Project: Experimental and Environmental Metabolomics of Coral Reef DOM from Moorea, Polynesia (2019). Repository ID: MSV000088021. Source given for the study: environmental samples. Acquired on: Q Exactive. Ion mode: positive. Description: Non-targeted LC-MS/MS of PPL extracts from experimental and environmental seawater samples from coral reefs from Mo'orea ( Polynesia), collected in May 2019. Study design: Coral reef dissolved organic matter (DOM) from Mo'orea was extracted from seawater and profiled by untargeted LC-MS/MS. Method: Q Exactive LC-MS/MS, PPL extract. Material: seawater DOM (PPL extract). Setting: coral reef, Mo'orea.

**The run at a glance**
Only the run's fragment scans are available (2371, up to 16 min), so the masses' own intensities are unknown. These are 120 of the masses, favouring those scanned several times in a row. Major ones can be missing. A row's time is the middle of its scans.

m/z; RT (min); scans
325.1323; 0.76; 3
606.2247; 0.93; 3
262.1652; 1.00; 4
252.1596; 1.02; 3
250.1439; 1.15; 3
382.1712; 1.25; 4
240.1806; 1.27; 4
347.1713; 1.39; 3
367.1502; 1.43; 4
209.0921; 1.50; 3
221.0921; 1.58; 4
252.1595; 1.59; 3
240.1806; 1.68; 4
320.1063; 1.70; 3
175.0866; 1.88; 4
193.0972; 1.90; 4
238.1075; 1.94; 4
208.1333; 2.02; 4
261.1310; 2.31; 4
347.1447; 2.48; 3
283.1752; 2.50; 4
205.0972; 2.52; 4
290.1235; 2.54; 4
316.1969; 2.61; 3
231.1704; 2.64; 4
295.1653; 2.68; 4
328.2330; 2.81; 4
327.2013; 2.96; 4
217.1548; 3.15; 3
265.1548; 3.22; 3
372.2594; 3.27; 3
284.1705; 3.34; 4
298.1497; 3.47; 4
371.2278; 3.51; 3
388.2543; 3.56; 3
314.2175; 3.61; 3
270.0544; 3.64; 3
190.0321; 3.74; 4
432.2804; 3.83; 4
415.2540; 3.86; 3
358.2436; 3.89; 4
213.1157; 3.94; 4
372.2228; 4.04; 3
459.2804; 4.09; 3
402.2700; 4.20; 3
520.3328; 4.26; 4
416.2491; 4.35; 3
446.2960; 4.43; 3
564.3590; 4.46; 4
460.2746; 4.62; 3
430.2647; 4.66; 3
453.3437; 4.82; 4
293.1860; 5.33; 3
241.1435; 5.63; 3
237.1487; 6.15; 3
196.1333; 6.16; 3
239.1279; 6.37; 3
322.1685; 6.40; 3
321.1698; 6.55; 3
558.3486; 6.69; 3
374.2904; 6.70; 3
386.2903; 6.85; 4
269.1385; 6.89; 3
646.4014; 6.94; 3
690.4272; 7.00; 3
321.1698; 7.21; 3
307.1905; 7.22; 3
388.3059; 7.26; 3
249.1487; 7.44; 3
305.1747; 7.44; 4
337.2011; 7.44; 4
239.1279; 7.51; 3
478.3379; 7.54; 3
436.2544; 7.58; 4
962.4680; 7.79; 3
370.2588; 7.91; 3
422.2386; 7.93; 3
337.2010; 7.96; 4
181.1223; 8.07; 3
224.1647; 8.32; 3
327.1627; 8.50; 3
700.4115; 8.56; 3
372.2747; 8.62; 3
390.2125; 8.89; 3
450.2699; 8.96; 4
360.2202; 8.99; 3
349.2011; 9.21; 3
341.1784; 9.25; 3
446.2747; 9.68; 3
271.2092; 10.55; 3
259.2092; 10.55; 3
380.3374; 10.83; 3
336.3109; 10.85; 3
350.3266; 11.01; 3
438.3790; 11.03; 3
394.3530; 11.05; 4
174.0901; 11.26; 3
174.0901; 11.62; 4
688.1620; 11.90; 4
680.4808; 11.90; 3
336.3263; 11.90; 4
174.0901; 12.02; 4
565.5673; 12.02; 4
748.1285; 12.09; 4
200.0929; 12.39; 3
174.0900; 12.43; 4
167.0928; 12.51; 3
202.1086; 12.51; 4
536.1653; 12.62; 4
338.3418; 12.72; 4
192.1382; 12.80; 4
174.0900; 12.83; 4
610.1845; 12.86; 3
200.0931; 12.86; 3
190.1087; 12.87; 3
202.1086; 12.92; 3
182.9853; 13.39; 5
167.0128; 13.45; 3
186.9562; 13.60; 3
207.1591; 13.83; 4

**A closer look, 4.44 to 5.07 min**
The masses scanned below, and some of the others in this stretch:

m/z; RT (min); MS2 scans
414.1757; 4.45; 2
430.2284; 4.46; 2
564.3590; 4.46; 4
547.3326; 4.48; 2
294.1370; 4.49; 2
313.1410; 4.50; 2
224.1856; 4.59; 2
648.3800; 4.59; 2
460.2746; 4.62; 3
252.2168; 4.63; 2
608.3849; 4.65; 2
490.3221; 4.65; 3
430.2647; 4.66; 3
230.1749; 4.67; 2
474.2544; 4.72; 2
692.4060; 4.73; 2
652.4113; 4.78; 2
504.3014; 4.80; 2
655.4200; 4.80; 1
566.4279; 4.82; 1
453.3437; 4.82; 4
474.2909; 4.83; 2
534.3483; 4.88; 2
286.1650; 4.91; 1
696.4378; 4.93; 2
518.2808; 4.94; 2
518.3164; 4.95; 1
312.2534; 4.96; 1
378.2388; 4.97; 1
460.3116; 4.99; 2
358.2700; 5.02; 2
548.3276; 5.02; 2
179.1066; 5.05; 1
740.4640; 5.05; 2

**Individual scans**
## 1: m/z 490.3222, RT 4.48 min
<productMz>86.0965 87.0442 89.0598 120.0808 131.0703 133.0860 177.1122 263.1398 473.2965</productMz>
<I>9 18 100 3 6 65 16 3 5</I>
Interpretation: Likely COCCOCCOCCOCCOCCOCCOCCOCCOCCOCCO (C21H44O11, [M+NH4]+). Likely class: Organooxygen compounds.
Annotated peaks: 87.0442 C4H7O2+; 89.0598 C4H9O2+; 131.0703 C6H11O3+; 133.0860 C6H13O3+; 177.1122 C8H17O4+; 473.2965 C21H45O11+ (NH3 lost)
Candidates for C21H44O11 [M+NH4]+, with the chance of each: 72% COCCOCCOCCOCCOCCOCCOCCOCCOCCOCCO; 28% something else

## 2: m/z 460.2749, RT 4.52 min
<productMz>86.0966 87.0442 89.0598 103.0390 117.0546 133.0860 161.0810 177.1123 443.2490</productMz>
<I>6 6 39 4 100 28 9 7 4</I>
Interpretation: Likely COC(=O)COCCOCCOCCOCCOCCOCCOCCOCCO (C19H38O11, [M+NH4]+). Likely class: Carboxylic acids and derivatives.
Annotated peaks: 87.0442 C4H7O2+; 89.0598 C4H9O2+ (piece *CCOCCO); 117.0546 C5H9O3+; 133.0860 C6H13O3+ (piece *CCOCCOCCO); 161.0810 C7H13O4+; 177.1123 C8H17O4+ (piece *CCOCCOCCOCCO)
Candidates for C19H38O11 [M+NH4]+, with the chance of each: 73% COC(=O)COCCOCCOCCOCCOCCOCCOCCOCCO; 5% O=C(O)CCOCCOCCOCCOCCOCCOCCOCCOCCO; 22% something else

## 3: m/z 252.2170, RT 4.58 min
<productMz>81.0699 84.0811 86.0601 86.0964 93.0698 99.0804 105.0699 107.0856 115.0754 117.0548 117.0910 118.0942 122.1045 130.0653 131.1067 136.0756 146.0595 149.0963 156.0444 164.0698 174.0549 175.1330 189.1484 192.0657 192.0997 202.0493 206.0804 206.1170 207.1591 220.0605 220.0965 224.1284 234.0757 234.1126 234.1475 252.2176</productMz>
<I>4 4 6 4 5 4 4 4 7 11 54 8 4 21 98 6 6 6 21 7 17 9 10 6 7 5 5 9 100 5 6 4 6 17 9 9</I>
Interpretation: C12H30NO4+; most likely C12H26O4 as [M+NH4]+. No structure assigned. Likely class: Organooxygen compounds.
Annotated peaks: 81.0699 C6H9+; 93.0698 C7H9+; 99.0804 C6H11O+; 107.0856 C8H11+; 115.0754 C6H11O2+; 117.0548 C5H9O3+; 117.0910 C6H13O2+; 131.1067 C7H15O2+; 175.1330 C9H19O3+; 189.1484 C10H21O3+; 207.1591 C10H23O4+ (C2H7N lost); 252.2176 C12H30NO4+ precursor

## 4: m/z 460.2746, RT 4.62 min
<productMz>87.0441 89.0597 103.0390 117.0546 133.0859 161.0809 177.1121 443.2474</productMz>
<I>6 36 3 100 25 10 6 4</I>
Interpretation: Likely COC(=O)COCCOCCOCCOCCOCCOCCOCCOCCO (C19H38O11, [M+NH4]+). Likely class: Carboxylic acids and derivatives.
Annotated peaks: 87.0441 C4H7O2+; 89.0597 C4H9O2+ (piece *CCOCCO); 117.0546 C5H9O3+; 133.0859 C6H13O3+ (piece *CCOCCOCCO); 161.0809 C7H13O4+; 177.1121 C8H17O4+ (piece *CCOCCOCCOCCO)
Candidates for C19H38O11 [M+NH4]+, with the chance of each: 74% COC(=O)COCCOCCOCCOCCOCCOCCOCCOCCO; 5% O=C(O)CCOCCOCCOCCOCCOCCOCCOCCOCCO; 21% something else

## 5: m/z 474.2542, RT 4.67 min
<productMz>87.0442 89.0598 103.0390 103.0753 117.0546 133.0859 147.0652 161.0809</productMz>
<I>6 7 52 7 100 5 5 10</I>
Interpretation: Likely COC(=O)COCCOCCOCCOCCOCCOCCOCCOCC(=O)O (C19H36O12, [M+NH4]+). Likely class: Carboxylic acids and derivatives.
Annotated peaks: 87.0442 C4H7O2+; 89.0598 C4H9O2+; 103.0390 C4H7O3+; 103.0753 C5H11O2+; 117.0546 C5H9O3+ (piece *CCOCC(=O)OC); 133.0859 C6H13O3+; 147.0652 C6H11O4+; 161.0809 C7H13O4+ (piece *CCOCCOCC(=O)OC)
Candidates for C19H36O12 [M+NH4]+, with the chance of each: 72% COC(=O)COCCOCCOCCOCCOCCOCCOCCOCC(=O)O; 28% something else

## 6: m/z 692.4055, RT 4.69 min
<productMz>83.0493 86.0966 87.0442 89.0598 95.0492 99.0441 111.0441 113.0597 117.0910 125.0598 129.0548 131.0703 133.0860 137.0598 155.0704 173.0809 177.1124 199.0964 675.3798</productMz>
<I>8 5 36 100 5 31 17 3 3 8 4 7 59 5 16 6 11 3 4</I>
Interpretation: C30H62NO16+; most likely C30H58O16 as [M+NH4]+. No structure assigned.
Annotated peaks: 83.0493 C5H7O+; 87.0442 C4H7O2+; 89.0598 C4H9O2+; 95.0492 C6H7O+; 99.0441 C5H7O2+; 111.0441 C6H7O2+; 125.0598 C7H9O2+; 129.0548 C6H9O3+; 131.0703 C6H11O3+; 133.0860 C6H13O3+; 137.0598 C8H9O2+; 155.0704 C8H11O3+; 173.0809 C8H13O4+; 177.1124 C8H17O4+

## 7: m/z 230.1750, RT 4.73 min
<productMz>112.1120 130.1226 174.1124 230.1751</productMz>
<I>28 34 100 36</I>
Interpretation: Likely Icaridin, CCC(C)OC(=O)N1CCCCC1CCO (C12H23NO3, [M+H]+). Likely class: Piperidines.
Annotated peaks: 112.1120 C7H14N+; 130.1226 C7H16NO+ (piece *N1CCCCC1CCO); 174.1124 C8H16NO3+ (piece *OC(=O)N1CCCCC1CCO); 230.1751 C12H24NO3+ precursor
Candidates for C12H23NO3 [M+H]+, with the chance of each: 81% Icaridin, CCC(C)OC(=O)N1CCCCC1CCO; 19% something else

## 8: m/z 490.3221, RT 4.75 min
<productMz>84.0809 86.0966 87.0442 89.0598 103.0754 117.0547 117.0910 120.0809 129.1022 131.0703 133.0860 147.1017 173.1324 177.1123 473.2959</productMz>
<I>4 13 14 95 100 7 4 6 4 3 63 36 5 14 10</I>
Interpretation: Likely COCCOCCOCCOCCOCCOCCOCCOCCOCCOCCO (C21H44O11, [M+NH4]+). Likely class: Organooxygen compounds.
Annotated peaks: 87.0442 C4H7O2+; 89.0598 C4H9O2+; 103.0754 C5H11O2+ (piece *CCOCCOC); 117.0547 C5H9O3+; 133.0860 C6H13O3+; 147.1017 C7H15O3+ (piece *CCOCCOCCOC); 173.1324 C13H17+; 177.1123 C8H17O4+; 473.2959 C21H45O11+ (NH3 lost)
Candidates for C21H44O11 [M+NH4]+, with the chance of each: 74% COCCOCCOCCOCCOCCOCCOCCOCCOCCOCCO; 26% something else

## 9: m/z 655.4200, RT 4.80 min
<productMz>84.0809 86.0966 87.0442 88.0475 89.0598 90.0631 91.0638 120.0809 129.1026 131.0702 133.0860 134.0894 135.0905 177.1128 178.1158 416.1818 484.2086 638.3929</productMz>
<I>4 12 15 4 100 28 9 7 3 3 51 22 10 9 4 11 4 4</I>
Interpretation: By mass alone: 133.0860 C6H13O3+, 120.0809 C8H10N+, 89.0598 C4H9O2+, 87.0442 C4H7O2+, 86.0966 C5H12N+. Commonly read as 133.0860 (polyethylene glycol unit), 89.0598 (polyethylene glycol unit), though other structures fit.

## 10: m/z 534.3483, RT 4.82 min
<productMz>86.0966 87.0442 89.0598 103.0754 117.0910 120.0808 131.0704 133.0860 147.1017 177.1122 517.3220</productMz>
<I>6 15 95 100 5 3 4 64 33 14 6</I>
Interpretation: The ion is C23H52NO12+. Likely class: Organooxygen compounds.
Annotated peaks: 87.0442 C4H7O2+; 89.0598 C4H9O2+; 103.0754 C5H11O2+; 117.0910 C6H13O2+; 133.0860 C6H13O3+; 147.1017 C7H15O3+; 177.1122 C8H17O4+; 517.3220 C23H49O12+ (NH3 lost)

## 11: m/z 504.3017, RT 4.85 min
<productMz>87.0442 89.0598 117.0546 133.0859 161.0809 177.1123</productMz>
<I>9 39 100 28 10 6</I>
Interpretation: Likely COC(=O)COCCOCCOCCOCCOCCOCCOCCOCCOCCO (C21H42O12, [M+NH4]+). Likely class: Carboxylic acids and derivatives.
Annotated peaks: 87.0442 C4H7O2+; 89.0598 C4H9O2+ (piece *CCOCCO); 117.0546 C5H9O3+; 133.0859 C6H13O3+ (piece *CCOCCOCCO); 161.0809 C7H13O4+; 177.1123 C8H17O4+ (piece *CCOCCOCCOCCO)
Candidates for C21H42O12 [M+NH4]+, with the chance of each: 78% COC(=O)COCCOCCOCCOCCOCCOCCOCCOCCOCCO; 22% something else

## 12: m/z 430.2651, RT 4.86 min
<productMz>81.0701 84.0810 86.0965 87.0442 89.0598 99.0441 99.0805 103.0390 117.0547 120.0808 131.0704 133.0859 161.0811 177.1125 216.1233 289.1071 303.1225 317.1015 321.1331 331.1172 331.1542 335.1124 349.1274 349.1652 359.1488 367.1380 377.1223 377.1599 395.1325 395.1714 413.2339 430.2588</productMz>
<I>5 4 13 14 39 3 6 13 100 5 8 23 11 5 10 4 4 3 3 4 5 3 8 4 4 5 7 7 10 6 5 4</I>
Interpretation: Tentatively COCCOCCOCCOCCOCCOCCOCCOCC(=O)OC or a related isomer (C18H36O10, [M+NH4]+). Likely class: Carboxylic acids and derivatives.
Annotated peaks: 81.0701 C6H9+; 87.0442 C4H7O2+; 89.0598 C4H9O2+; 99.0805 C6H11O+; 103.0390 C4H7O3+; 117.0547 C5H9O3+; 131.0704 C6H11O3+; 133.0859 C6H13O3+; 161.0811 C7H13O4+; 177.1125 C8H17O4+; 216.1233 C10H18NO4+
Candidates for C18H36O10 [M+NH4]+, with the chance of each: 38% COCCOCCOCCOCCOCCOCCOCCOCC(=O)OC; 12% COCCOCCOCCOCCOCCOCCOCCOCCC(=O)O; 7% COC(=O)CCOCCOCCOCCOCCOCCOCCOCCO; 43% something else

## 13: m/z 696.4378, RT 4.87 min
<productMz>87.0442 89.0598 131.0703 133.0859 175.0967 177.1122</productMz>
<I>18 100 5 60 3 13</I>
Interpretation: Likely HO-PEG15-OH, OCCOCCOCCOCCOCCOCCOCCOCCOCCOCCOCCOCCOCCOCCOCCO (C30H62O16, [M+NH4]+). Likely class: Organooxygen compounds.
Annotated peaks: 87.0442 C4H7O2+; 89.0598 C4H9O2+ (piece *CCOCCO); 131.0703 C6H11O3+; 133.0859 C6H13O3+ (piece *CCOCCOCCO); 177.1122 C8H17O4+ (piece *CCOCCOCCOCCO)
Candidates for C30H62O16 [M+NH4]+, with the chance of each: 89% HO-PEG15-OH, OCCOCCOCCOCCOCCOCCOCCOCCOCCOCCOCCOCCOCCOCCOCCO; 11% something else

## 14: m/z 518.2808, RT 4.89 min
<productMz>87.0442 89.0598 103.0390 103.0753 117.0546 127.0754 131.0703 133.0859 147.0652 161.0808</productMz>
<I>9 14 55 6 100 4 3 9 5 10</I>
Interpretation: Tentatively COC(=O)COCCOCCOCCOCCOCCOCCOCCOCCOCC(=O)O (C21H40O13, [M+NH4]+). Likely class: Carboxylic acids and derivatives.
Annotated peaks: 87.0442 C4H7O2+; 89.0598 C4H9O2+; 103.0390 C4H7O3+; 103.0753 C5H11O2+; 117.0546 C5H9O3+; 127.0754 C7H11O2+; 133.0859 C6H13O3+; 147.0652 C6H11O4+; 161.0808 C7H13O4+
Candidates for C21H40O13 [M+NH4]+, with the chance of each: 67% COC(=O)COCCOCCOCCOCCOCCOCCOCCOCCOCC(=O)O; 33% something else

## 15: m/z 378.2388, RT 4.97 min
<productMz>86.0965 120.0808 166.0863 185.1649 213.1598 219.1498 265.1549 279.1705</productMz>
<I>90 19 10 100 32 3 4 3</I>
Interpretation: Tentatively Ile-Val-Phe, CCC(C)C(N)C(=O)NC(C(=O)NC(Cc1ccccc1)C(=O)O)C(C)C or a related isomer (C20H31N3O4, [M+H]+). Likely class: Polypeptides.
Annotated peaks: 86.0965 C5H12N+; 120.0808 C8H10N+; 166.0863 C9H12NO2+; 185.1649 C10H21N2O+; 213.1598 C11H21N2O2+
Candidates for C20H31N3O4 [M+H]+, with the chance of each: 13% Ile-Val-Phe, CCC(C)C(N)C(=O)NC(C(=O)NC(Cc1ccccc1)C(=O)O)C(C)C; 10% Leu-Val-Phe, CC(C)CC(N)C(=O)NC(C(=O)NC(Cc1ccccc1)C(=O)O)C(C)C; 7% Val-Leu-Phe, CC(C)CC(NC(=O)C(N)C(C)C)C(=O)NC(Cc1ccccc1)C(=O)O; 6% Val-Ile-Phe, CCC(C)C(NC(=O)C(N)C(C)C)C(=O)NC(Cc1ccccc1)C(=O)O; 64% something else

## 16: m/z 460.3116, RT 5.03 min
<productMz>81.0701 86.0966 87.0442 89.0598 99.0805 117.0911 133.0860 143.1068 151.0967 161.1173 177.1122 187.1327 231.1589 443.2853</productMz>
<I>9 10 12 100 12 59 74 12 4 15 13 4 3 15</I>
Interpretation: Likely PEG-10EO, CCOCCOCCOCCOCCOCCOCCOCCOCCOCCO (C20H42O10, [M+NH4]+). Likely class: Organooxygen compounds.
Annotated peaks: 81.0701 C6H9+; 87.0442 C4H7O2+; 89.0598 C4H9O2+; 99.0805 C6H11O+; 117.0911 C6H13O2+ (piece *CCOCCOCC); 133.0860 C6H13O3+; 143.1068 C8H15O2+; 161.1173 C8H17O3+ (piece *CCOCCOCCOCC); 177.1122 C8H17O4+; 443.2853 C20H43O10+ (NH3 lost)
Candidates for C20H42O10 [M+NH4]+, with the chance of each: 71% PEG-10EO, CCOCCOCCOCCOCCOCCOCCOCCOCCOCCO; 29% something else

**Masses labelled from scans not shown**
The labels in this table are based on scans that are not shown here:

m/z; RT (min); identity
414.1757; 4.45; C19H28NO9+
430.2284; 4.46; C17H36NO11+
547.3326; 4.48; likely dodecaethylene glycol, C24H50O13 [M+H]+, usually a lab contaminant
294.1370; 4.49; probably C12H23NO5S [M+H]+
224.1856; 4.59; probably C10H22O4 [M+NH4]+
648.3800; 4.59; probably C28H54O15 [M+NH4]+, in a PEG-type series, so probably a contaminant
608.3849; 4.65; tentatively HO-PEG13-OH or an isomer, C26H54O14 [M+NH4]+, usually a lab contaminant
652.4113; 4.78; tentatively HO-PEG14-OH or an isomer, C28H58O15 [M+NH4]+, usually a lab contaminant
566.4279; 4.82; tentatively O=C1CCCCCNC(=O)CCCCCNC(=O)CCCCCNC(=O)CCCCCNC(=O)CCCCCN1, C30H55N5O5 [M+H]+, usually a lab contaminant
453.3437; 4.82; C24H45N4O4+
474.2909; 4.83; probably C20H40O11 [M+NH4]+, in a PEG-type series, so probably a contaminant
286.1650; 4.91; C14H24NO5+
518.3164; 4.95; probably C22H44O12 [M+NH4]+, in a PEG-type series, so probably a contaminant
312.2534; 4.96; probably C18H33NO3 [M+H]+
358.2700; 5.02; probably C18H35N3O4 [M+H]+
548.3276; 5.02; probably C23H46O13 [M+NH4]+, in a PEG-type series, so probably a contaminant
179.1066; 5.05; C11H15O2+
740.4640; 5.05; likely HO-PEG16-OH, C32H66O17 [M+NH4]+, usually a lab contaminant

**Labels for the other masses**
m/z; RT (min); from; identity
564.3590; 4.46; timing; probably [M+NH4]+ of the molecule that gives 547.3326 (likely dodecaethylene glycol), usually a lab contaminant
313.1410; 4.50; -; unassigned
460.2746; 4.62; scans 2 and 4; likely COC(=O)COCCOCCOCCOCCOCCOCCOCCOCCO, C19H38O11 [M+NH4]+, usually a lab contaminant
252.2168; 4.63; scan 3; probably C12H26O4 [M+NH4]+
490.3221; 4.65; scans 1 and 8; likely COCCOCCOCCOCCOCCOCCOCCOCCOCCOCCO, C21H44O11 [M+NH4]+, usually a lab contaminant
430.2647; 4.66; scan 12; tentatively COCCOCCOCCOCCOCCOCCOCCOCC(=O)OC or an isomer, C18H36O10 [M+NH4]+, usually a lab contaminant
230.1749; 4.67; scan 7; likely Icaridin, C12H23NO3 [M+H]+
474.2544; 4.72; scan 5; likely COC(=O)COCCOCCOCCOCCOCCOCCOCCOCC(=O)O, C19H36O12 [M+NH4]+, usually a lab contaminant
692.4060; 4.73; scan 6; probably C30H58O16 [M+NH4]+, in a PEG-type series, so probably a contaminant
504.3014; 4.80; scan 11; likely COC(=O)COCCOCCOCCOCCOCCOCCOCCOCCOCCO, C21H42O12 [M+NH4]+, usually a lab contaminant
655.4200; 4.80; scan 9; unassigned
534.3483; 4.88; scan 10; C23H52NO12+, in a PEG-type series, so probably a contaminant
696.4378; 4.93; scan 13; likely HO-PEG15-OH, C30H62O16 [M+NH4]+, usually a lab contaminant
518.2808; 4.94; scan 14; tentatively COC(=O)COCCOCCOCCOCCOCCOCCOCCOCCOCC(=O)O, C21H40O13 [M+NH4]+, usually a lab contaminant
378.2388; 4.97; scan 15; tentatively Ile-Val-Phe or an isomer, C20H31N3O4 [M+H]+
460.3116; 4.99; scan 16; likely PEG-10EO, C20H42O10 [M+NH4]+, usually a lab contaminant

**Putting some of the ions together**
- At 4.48 min, 2 masses probably come from one molecule, likely dodecaethylene glycol (C24H50O13), usually a lab contaminant: 547.3326 [M+H]+ and 564.3590 [M+NH4]+.